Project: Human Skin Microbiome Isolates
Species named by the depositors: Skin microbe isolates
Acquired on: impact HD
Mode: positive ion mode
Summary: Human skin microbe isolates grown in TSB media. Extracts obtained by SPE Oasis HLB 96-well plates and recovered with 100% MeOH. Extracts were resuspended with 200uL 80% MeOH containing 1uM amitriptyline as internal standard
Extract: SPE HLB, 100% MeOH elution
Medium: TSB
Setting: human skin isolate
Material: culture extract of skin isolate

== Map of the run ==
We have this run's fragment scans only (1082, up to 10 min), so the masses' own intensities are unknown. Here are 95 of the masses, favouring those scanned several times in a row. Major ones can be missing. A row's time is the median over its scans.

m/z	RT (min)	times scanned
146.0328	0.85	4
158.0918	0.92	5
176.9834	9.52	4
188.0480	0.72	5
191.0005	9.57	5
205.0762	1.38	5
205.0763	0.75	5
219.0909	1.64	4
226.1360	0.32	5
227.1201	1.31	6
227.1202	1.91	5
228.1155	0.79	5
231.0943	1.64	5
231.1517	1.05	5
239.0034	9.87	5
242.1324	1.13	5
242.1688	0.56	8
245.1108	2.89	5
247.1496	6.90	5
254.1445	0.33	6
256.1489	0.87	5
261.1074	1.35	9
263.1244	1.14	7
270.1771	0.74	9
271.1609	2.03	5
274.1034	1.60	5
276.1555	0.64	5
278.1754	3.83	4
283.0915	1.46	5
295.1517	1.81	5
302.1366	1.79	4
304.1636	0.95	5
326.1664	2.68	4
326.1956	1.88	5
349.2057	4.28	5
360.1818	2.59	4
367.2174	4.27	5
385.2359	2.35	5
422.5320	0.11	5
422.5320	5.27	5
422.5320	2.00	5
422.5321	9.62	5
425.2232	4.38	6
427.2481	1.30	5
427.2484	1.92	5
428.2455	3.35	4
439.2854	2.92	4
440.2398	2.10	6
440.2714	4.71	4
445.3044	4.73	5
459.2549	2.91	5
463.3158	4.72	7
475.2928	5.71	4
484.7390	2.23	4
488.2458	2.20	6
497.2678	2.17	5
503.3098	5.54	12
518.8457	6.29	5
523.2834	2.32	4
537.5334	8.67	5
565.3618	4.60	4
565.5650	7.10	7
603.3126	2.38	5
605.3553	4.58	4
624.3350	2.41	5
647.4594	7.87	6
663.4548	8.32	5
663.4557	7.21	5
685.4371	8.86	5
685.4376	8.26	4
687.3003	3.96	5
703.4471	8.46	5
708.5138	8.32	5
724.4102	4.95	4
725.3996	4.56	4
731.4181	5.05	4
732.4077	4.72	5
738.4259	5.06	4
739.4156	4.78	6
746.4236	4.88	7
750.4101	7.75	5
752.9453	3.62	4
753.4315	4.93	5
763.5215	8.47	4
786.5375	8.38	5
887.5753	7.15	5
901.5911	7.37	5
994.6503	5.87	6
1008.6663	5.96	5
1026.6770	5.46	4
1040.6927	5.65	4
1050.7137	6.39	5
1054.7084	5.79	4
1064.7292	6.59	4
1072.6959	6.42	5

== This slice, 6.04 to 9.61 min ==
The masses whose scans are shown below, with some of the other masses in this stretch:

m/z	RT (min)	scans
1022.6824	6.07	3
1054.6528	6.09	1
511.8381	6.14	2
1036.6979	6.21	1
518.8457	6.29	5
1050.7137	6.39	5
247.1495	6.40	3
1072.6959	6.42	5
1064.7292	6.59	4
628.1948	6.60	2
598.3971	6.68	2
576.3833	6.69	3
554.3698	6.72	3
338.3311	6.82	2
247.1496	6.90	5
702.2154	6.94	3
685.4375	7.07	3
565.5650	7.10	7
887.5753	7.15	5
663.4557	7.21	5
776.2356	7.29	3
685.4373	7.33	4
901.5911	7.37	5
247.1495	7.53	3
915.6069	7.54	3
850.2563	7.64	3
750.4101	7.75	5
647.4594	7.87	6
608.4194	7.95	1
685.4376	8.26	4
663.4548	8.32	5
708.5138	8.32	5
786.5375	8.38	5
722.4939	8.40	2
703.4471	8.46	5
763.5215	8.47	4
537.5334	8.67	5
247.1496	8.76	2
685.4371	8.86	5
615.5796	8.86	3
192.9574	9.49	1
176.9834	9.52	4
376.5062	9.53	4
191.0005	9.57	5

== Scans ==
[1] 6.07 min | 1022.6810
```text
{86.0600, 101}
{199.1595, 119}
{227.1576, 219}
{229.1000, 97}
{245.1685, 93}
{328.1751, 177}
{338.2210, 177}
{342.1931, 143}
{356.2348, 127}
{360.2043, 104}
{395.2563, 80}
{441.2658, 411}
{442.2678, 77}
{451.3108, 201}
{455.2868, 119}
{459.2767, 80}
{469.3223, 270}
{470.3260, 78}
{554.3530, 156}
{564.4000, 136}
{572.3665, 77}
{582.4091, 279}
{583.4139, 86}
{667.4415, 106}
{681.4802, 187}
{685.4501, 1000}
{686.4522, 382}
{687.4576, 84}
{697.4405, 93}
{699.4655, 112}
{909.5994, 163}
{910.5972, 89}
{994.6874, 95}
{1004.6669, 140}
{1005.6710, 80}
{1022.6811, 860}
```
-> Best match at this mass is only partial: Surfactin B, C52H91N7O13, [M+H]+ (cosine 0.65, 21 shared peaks). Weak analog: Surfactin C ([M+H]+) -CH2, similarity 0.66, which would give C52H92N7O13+. Formula: undetermined. Precursor loses H2O to 1004.6669. Low-mass fragments fit 86.0600 C4H8NO+.

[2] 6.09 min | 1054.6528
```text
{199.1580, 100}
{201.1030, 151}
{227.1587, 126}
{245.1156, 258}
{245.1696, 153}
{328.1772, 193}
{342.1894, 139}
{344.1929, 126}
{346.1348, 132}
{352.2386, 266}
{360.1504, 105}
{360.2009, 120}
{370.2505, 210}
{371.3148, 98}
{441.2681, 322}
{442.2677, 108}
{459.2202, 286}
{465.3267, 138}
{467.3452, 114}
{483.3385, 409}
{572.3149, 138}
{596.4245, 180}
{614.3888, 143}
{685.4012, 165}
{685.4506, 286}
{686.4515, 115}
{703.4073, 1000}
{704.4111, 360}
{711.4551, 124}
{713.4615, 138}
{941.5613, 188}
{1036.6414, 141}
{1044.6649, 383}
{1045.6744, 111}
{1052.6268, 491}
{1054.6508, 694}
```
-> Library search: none. Formula: undetermined. Precursor loses H2O to 1036.6414.

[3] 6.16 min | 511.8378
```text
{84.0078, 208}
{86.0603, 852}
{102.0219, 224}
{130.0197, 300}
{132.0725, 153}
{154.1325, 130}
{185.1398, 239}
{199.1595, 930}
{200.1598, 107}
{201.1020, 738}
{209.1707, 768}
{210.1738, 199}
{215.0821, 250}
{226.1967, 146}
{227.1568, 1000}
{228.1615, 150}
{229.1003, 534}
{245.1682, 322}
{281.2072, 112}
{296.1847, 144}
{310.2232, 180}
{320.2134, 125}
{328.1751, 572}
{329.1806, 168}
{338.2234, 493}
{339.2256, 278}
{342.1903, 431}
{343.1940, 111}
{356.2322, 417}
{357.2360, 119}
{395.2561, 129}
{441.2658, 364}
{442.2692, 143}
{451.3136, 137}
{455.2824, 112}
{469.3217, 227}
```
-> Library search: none. Formula: undetermined. Low-mass fragments fit 86.0603 C4H8NO+, 84.0078 C3H2NO2+.

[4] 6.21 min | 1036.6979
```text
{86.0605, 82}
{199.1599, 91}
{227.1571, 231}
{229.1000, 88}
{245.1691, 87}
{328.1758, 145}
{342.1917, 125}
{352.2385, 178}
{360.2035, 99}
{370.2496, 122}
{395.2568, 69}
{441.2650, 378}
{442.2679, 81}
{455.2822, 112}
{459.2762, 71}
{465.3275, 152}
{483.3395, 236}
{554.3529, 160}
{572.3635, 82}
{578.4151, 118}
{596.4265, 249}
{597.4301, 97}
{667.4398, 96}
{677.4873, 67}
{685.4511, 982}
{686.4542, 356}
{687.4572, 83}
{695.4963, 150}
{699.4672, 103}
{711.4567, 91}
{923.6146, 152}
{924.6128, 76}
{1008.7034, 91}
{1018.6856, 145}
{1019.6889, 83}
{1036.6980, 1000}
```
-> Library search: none. Formula: undetermined. Precursor loses H2O to 1018.6856. Low-mass fragments fit 86.0605 C4H8NO+.

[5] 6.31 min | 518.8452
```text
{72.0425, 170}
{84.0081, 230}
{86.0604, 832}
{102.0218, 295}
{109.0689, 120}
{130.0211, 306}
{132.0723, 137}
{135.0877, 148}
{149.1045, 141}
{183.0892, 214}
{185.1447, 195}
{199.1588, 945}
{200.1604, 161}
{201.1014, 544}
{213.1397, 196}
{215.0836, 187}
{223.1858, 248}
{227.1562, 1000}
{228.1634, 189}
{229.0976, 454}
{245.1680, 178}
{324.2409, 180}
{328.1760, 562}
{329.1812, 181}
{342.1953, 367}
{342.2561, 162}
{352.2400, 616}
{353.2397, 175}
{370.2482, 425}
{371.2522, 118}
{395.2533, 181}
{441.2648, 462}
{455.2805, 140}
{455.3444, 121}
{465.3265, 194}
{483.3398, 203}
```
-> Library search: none. Formula: undetermined. Low-mass fragments fit 86.0604 C4H8NO+, 84.0081 C3H2NO2+.

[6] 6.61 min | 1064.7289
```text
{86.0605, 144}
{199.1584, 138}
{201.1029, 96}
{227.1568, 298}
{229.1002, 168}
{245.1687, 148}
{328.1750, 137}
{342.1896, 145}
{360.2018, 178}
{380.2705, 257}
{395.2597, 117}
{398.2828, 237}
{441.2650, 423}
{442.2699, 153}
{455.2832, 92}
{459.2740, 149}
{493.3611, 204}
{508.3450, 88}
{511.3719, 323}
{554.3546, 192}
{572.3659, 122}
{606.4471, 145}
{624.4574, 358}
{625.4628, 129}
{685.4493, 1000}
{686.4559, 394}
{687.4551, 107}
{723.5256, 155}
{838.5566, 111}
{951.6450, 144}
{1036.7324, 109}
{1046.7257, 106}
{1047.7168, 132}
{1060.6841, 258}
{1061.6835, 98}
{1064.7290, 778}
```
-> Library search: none. Formula: undetermined. Precursor loses CO to 1036.7324. Low-mass fragments fit 86.0605 C4H8NO+.

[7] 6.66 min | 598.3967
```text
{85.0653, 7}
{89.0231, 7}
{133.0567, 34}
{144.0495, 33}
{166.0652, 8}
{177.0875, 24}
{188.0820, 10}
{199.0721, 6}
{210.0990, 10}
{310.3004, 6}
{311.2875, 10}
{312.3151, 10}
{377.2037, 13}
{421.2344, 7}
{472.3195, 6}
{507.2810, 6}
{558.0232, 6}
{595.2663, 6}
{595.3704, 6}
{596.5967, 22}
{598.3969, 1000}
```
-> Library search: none. Formula: undetermined. Low-mass fragments fit 89.0231 C3H5O3+, 85.0653 C5H9O+.

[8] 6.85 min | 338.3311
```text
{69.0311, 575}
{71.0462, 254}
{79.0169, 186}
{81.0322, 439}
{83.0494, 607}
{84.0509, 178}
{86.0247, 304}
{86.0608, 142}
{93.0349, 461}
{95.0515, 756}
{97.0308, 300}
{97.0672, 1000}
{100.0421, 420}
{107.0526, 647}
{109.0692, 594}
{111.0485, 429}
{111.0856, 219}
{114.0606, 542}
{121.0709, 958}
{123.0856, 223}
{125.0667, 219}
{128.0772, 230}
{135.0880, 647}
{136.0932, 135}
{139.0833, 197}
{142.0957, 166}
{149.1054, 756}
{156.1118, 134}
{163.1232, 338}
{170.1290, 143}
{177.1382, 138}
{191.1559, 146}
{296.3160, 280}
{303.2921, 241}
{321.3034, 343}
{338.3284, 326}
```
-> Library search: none. Formula: undetermined. Precursor loses NH3 to 321.3034. Low-mass fragments fit 83.0494 C5H7O+.

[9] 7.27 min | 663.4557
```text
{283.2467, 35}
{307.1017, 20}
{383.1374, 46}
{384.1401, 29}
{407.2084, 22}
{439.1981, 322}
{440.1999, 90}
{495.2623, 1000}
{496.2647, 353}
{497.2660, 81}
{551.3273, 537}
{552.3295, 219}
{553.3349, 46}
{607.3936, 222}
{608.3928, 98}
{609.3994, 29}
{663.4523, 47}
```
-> Ion formula C42H64O4P+; adduct and structure open. A better scan would help confirm this.

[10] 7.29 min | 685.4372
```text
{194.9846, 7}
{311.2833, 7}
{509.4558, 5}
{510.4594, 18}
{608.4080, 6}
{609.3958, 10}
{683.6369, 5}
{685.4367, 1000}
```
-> Best ion formula, uncertain: C37H67O7P2+. A better scan would help confirm this.

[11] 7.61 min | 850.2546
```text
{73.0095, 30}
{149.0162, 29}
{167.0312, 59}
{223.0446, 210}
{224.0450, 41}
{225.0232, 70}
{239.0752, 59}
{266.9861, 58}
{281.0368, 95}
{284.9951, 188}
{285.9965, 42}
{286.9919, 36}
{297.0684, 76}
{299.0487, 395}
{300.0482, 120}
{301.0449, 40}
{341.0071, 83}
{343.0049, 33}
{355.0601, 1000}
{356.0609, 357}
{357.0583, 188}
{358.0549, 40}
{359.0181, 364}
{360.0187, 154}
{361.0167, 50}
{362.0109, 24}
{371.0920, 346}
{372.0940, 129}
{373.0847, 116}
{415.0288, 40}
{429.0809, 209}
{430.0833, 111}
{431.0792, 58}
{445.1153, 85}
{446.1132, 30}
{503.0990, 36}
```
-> Best ion formula, uncertain: C42H44NO18+. Another ion of the same compound would help confirm this. Confidence 0.77.

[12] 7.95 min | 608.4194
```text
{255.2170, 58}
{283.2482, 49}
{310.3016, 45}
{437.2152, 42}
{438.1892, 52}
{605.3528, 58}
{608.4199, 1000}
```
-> Best ion formula, uncertain: C31H64NO6P2+. A better scan would help confirm this.

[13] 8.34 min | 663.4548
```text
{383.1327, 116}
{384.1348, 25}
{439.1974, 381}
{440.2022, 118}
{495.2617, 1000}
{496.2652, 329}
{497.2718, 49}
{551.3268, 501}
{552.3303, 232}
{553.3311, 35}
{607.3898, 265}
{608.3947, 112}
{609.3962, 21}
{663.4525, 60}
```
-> Ion formula C42H64O4P+; adduct and structure open. A better scan would help confirm this.

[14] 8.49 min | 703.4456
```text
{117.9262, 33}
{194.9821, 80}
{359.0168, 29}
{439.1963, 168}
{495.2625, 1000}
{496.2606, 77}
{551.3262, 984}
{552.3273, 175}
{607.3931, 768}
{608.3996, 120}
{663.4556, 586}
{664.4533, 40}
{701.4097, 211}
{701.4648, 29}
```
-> Best ion formula, uncertain: C42H65NaO5P+. Confidence 0.87.

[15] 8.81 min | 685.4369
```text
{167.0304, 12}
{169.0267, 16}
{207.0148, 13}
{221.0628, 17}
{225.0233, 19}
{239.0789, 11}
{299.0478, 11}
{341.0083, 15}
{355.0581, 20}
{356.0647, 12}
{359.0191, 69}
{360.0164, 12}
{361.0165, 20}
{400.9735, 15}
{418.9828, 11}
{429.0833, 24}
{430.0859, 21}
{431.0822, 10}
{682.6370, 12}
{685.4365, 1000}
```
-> Best ion formula, uncertain: C42H63NaO4P+. Another ion of the same compound would help confirm this.

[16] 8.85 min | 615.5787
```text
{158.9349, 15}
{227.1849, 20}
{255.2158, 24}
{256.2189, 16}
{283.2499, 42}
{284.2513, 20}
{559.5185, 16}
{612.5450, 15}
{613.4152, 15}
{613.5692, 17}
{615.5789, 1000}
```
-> Best ion formula, uncertain: C38H76N2NaO2+. A better scan would help confirm this.

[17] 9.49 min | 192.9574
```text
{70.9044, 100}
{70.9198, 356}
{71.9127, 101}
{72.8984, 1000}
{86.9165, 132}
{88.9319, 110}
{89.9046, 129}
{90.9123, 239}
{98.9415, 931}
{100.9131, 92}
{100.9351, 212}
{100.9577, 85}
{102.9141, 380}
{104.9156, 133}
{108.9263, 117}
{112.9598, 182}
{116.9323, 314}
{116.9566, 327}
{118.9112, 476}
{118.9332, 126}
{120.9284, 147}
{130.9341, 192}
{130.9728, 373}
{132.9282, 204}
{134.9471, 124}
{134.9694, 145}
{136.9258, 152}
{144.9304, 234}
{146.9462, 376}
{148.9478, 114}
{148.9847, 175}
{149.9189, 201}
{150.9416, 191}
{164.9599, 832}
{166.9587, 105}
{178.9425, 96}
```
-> Likely inorganic or metal-containing ion. Confidence 0.80.

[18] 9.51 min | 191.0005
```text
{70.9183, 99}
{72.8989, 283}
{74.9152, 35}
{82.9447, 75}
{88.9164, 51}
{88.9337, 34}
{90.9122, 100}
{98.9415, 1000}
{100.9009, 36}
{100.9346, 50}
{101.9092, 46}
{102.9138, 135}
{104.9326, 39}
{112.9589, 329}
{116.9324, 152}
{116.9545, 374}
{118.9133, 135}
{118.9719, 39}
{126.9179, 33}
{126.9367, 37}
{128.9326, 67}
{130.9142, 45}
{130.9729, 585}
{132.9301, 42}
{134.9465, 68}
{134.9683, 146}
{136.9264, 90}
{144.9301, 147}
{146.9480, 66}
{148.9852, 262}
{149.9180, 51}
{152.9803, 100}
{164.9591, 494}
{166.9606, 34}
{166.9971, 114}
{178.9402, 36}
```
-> Likely inorganic or metal-containing ion. Confidence 0.80.

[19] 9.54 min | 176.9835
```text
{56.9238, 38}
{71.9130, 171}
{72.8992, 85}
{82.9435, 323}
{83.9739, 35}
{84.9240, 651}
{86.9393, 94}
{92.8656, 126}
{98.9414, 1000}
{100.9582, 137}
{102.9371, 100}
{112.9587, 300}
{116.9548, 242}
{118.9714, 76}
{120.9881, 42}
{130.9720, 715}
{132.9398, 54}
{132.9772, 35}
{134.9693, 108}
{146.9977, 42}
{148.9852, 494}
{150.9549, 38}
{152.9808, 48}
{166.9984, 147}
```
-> Likely inorganic or metal-containing ion. Confidence 0.80.

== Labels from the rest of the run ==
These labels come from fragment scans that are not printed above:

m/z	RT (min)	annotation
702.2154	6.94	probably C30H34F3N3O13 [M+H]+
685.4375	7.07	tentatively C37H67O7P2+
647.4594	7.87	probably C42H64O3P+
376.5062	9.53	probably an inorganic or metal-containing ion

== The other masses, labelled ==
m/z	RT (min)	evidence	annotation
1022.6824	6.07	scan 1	unassigned
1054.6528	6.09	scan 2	unassigned
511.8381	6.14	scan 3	unassigned
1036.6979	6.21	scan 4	unassigned
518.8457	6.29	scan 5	unassigned
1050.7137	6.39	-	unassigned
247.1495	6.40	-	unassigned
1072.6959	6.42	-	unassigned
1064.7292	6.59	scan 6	unassigned
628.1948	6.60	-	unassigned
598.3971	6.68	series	likely a PEG-type polymer or detergent, one of a series 44.026 Da apart in neutral mass
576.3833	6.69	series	likely a PEG-type polymer or detergent, one of a series 44.026 Da apart in neutral mass
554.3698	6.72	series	likely a PEG-type polymer or detergent, one of a series 44.026 Da apart in neutral mass
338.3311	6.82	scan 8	unassigned
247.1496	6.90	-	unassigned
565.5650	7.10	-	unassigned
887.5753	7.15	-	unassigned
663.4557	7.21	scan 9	probably C42H64O4P+
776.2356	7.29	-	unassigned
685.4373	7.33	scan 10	tentatively C37H67O7P2+
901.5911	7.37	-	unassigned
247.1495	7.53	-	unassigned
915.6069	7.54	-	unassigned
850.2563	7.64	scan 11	tentatively C42H44NO18+
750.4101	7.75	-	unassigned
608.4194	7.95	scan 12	tentatively C31H64NO6P2+
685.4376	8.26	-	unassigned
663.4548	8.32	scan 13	probably C42H64O4P+
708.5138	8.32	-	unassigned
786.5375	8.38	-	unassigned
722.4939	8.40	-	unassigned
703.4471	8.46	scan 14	tentatively C42H65NaO5P+
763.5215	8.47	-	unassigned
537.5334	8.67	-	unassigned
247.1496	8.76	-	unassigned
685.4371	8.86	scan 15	tentatively C42H63NaO4P+
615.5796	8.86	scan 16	tentatively C38H76N2NaO2+
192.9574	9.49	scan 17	probably an inorganic or metal-containing ion
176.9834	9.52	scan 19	probably an inorganic or metal-containing ion
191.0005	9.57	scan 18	probably an inorganic or metal-containing ion